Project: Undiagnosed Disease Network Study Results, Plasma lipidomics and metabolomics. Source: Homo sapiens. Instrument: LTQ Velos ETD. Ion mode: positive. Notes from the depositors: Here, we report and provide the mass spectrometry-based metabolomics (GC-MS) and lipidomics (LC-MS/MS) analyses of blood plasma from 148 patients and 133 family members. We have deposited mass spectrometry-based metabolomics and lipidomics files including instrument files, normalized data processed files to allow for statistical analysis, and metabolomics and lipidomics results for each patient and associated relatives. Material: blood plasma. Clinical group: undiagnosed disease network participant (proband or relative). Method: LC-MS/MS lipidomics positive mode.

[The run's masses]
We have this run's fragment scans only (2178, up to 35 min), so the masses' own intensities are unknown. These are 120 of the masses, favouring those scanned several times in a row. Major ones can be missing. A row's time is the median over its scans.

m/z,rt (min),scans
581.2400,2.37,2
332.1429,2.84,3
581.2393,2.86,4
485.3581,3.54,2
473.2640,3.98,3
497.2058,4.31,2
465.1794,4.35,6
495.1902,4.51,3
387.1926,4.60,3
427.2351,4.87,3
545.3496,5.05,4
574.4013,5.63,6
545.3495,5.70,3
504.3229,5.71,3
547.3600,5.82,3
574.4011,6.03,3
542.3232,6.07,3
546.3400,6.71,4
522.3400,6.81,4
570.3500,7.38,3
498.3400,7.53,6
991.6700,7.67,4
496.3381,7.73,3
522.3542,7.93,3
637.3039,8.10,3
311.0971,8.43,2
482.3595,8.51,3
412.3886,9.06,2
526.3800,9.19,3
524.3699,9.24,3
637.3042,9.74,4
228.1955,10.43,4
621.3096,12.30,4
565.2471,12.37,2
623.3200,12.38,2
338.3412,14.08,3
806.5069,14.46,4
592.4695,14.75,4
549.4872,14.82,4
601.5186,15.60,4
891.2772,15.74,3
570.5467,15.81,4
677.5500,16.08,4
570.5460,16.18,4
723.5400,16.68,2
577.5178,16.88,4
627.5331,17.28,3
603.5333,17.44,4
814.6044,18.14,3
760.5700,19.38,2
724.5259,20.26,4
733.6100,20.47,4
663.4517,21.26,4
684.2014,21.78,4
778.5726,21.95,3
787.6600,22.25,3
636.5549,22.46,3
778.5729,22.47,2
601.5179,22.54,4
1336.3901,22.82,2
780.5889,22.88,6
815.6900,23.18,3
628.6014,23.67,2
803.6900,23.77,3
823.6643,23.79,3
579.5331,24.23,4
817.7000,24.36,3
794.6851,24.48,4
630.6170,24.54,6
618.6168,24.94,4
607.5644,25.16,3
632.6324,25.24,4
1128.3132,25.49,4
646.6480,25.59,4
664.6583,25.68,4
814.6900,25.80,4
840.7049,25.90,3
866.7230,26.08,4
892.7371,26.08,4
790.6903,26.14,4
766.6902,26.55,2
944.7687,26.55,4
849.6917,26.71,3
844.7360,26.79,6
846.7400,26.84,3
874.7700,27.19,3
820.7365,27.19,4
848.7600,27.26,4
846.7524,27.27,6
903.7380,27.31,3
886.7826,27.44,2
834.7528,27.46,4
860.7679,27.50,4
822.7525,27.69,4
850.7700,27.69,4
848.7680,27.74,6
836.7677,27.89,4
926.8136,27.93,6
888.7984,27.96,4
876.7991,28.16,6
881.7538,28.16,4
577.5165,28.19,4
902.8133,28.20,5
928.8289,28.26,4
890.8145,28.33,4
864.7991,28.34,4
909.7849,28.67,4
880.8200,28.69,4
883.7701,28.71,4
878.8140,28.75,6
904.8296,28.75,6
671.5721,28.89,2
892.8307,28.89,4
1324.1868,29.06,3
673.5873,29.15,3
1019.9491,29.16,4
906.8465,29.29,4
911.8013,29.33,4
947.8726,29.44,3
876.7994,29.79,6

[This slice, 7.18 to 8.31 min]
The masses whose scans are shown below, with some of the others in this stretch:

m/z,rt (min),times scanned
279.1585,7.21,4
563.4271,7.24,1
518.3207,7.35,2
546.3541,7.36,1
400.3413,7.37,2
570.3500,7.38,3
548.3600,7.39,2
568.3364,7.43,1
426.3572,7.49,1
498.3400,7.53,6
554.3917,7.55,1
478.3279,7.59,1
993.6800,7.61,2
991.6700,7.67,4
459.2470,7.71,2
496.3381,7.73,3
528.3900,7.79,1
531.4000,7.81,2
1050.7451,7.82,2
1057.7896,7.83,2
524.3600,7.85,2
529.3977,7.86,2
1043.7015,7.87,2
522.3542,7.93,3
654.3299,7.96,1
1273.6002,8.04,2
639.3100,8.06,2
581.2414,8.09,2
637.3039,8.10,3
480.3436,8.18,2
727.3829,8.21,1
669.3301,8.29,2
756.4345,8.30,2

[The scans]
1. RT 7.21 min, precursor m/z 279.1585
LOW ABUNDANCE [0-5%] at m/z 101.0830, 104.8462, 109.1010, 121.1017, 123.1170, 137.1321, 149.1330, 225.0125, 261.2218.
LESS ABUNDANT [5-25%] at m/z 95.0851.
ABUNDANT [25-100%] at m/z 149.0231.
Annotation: [M+H]+ of C16H22O4; a weak lead is Dibutyl phthalate, CCCCOC(=O)c1ccccc1C(=O)OCCCC or something close to it. Confidence 0.52. Likely class: Benzene and substituted derivatives.
Peak formulas, by exact mass: 149.0231 C8H5O3+; 123.1170 C9H15+; 109.1010 C8H13+; 95.0851 C7H11+

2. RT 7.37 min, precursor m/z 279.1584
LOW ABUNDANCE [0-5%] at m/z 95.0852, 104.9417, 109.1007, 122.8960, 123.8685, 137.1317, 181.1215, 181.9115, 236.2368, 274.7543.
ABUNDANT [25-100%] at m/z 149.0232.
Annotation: [M+H]+ of C16H22O4; a weak lead is Dibutyl phthalate, CCCCOC(=O)c1ccccc1C(=O)OCCCC or something close to it. Confidence 0.51. Likely class: Benzene and substituted derivatives.
Peak formulas, by exact mass: 149.0232 C8H5O3+

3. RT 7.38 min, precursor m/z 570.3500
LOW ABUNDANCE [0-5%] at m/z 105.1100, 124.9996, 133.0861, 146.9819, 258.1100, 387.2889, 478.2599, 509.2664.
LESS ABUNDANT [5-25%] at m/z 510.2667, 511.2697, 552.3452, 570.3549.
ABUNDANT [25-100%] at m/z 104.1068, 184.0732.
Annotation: By mass alone: 104.1068 C5H14NO+. Commonly read as 104.1068 (choline), though other structures fit. Tentative formulas, best first: C28H54NNaO7P+, score 0.12.

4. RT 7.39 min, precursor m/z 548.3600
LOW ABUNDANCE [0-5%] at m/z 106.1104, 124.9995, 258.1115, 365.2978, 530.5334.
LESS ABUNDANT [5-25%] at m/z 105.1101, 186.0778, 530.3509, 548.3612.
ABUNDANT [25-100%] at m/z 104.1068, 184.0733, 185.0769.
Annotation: A weak lead: LPC 20:3, C28H52NO7P, [M+H]+. What was isolated is the M+2 isotope of that ion. Confidence 0.57.

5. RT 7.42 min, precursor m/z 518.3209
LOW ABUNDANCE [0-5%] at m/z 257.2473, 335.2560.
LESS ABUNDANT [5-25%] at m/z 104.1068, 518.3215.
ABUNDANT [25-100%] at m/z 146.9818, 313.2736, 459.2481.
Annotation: A weak lead: LPC 16:0, C24H50NO7P, [M+Na]+. Confidence 0.64.
Peak formulas, by exact mass: 518.3215 C24H50NNaO7P+ precursor; 459.2481 C21H41NaO7P+ (C3H9N lost); 313.2736 C19H37O3+; 146.9818 C2H5NaO4P+; 104.1068 C5H14NO+

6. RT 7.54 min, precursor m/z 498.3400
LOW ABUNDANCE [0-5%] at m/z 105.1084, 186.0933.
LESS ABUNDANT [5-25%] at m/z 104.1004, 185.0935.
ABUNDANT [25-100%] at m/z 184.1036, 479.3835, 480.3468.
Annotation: Tentative composition C27H48NO7+. A better scan would help confirm this. Some main peaks are unassigned, so the spectrum may be mixed.

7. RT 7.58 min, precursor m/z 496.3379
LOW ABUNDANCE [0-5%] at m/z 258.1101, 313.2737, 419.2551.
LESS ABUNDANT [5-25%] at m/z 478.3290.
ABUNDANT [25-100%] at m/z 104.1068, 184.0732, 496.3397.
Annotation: LPC 16:0, C24H50NO7P, [M+H]+; lysophosphatidylcholine by its class-specific fragments. The spectrum gives chain length, not branching or attachment site.
Peak formulas, by exact mass: 496.3397 C24H51NO7P+ precursor; 478.3290 C24H49NO6P+ (H2O lost); 184.0732 C5H15NO4P+; 104.1068 C5H14NO+

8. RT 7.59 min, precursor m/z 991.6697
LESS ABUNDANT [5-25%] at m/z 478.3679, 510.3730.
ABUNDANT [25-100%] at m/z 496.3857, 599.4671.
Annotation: Appears at about the same time as scan 7, and the two masses fit one molecule, C24H50NO7P, as [M+H]+ there and [2M+H]+ here. That would make the ion C48H101N2O14P2+.
Peak formulas, by exact mass: 599.4671 C30H69N2O5P2+; 510.3730 C36H48NO+; 496.3857 C28H52N2O5+•; 478.3679 C32H48NO2+

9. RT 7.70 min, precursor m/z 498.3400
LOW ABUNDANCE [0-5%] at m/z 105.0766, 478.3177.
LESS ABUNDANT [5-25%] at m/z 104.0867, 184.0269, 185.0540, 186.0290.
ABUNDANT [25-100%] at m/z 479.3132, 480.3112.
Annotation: Tentative composition C27H48NO7+. A better scan would help confirm this.

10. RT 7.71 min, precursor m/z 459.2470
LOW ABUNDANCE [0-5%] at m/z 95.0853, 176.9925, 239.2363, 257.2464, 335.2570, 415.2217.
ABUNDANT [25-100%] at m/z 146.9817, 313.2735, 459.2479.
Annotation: [M+Na]+ of C21H41O7P; a weak lead is C=COP(=O)(O)OCC(O)COC(=O)CCCCCCCCCCCCCCC or something close to it. Confidence 0.51. Likely class: Glycerophospholipids.
Candidates for C21H41O7P [M+Na]+, with the chance of each: C=COP(=O)(O)OCC(O)COC(=O)CCCCCCCCCCCCCCC 0.25; CCCCCCCCCCCCCCCC(=O)OCC(O)COP1(=O)OCCO1 (in silico) 0.10; other 0.65
Peak formulas, by exact mass: 459.2479 C21H41NaO7P+ precursor; 415.2217 C19H37NaO6P+ (C2H4O lost); 313.2735 C19H37O3+; 146.9817 C2H5NaO4P+

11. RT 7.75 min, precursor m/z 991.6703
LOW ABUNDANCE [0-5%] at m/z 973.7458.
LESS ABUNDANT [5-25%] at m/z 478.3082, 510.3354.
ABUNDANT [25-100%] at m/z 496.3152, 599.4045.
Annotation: Comes out with scan 7, and together they fit one molecule, C24H50NO7P, as [M+H]+ there and [2M+H]+ here. The ion is then C48H101N2O14P2+.
Peak formulas, by exact mass: 599.4045 C28H60N2O9P+; 478.3082 C27H45NO4P+

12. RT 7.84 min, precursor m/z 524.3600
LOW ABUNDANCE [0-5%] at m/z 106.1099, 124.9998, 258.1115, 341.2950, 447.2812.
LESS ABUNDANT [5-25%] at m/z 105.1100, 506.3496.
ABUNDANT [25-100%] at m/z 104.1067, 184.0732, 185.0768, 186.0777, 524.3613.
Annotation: Tentative composition C26H53NO7P+. What was isolated is the M+2 isotope of that ion. Confidence 0.69.

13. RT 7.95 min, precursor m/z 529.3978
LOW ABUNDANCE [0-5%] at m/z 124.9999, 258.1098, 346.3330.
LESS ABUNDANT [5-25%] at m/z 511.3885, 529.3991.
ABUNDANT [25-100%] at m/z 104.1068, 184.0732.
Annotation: Mass differences fit H2O to 511.3885. Tentative formulas, best first: C32H53N2O4+, score 0.75. Top candidate: [M+H]+ of C32H52N2O4. Under C32H53N2O4+: fragment formulas: 511.3885 C32H51N2O3+, 104.1068 C5H14NO+.

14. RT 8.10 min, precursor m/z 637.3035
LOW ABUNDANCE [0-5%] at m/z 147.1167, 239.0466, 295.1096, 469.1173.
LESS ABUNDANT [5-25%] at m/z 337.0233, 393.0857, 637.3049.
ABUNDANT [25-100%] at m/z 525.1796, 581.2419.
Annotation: Tentative composition C33H51O8P2+. Another ion of the same compound would help confirm this. Confidence 0.72.
Peak formulas, by exact mass: 637.3049 C33H51O8P2+ precursor; 581.2419 C29H43O8P2+ (C4H8 lost); 525.1796 C25H35O8P2+; 469.1173 C21H27O8P2+; 393.0857 C15H23O8P2+; 337.0233 C11H15O8P2+

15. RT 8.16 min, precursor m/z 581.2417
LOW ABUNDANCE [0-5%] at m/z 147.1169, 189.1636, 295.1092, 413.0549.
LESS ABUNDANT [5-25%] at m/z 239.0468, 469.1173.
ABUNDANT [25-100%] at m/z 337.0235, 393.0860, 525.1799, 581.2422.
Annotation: Mass differences fit C4H8 to 525.1799. By mass alone: 147.1169 C11H15+. Tentative formulas, best first: C29H43O8P2+, score 0.29.

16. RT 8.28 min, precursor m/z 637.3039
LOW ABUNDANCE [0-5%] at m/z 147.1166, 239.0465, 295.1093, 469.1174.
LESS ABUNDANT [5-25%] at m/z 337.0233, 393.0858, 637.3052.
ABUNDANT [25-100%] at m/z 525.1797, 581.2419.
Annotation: Mass differences fit C4H8 to 581.2419. Tentative formulas, best first: C33H51O8P2+, score 0.46.

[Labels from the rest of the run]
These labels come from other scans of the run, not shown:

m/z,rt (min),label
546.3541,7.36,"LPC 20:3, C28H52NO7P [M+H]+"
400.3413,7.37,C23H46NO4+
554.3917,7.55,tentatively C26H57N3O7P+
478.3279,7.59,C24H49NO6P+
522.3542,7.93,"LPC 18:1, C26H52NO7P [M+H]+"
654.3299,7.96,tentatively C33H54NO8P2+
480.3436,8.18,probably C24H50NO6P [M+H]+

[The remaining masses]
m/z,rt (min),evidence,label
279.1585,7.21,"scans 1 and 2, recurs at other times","tentatively Dibutyl phthalate or an isomer, C16H22O4 [M+H]+, usually a lab contaminant (perhaps background, or a peak's tail)"
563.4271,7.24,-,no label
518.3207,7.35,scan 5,"tentatively LPC 16:0, C24H50NO7P [M+Na]+"
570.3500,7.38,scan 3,no label
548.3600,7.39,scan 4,perhaps an isotope peak of C28H53NO7P+
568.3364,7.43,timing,probably [M+Na]+ of the molecule that gives 546.3541 (LPC 20:3)
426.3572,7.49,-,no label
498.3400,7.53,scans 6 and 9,tentatively C27H48NO7+ (the spectrum may be mixed)
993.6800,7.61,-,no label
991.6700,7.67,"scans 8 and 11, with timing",probably [2M+H]+ of the molecule that gives 496.3381 (LPC 16:0)
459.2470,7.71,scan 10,"tentatively C=COP(=O)(O)OCC(O)COC(=O)CCCCCCCCCCCCCCC or an isomer, C21H41O7P [M+Na]+"
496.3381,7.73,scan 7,"LPC 16:0, C24H50NO7P [M+H]+"
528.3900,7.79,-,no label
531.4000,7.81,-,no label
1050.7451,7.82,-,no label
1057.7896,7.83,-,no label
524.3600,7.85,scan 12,perhaps an isotope peak of C26H53NO7P+
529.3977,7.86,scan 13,no label
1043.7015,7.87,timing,probably [2M+H]+ of the molecule that gives 522.3542 (LPC 18:1)
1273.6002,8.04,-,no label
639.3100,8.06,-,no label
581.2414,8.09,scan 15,no label
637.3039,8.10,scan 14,tentatively C33H51O8P2+
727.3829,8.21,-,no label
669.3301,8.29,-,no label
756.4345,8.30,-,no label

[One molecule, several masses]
- At 7.36 min, 2 masses probably come from one molecule, LPC 20:3 (C28H52NO7P): 546.3541 [M+H]+ and 568.3364 [M+Na]+.
- At 7.73 min, 2 masses probably come from one molecule, LPC 16:0 (C24H50NO7P): 496.3381 [M+H]+ and 991.6700 [2M+H]+.
- At 7.93 min, 2 masses probably come from one molecule, LPC 18:1 (C26H52NO7P): 522.3542 [M+H]+ and 1043.7015 [2M+H]+.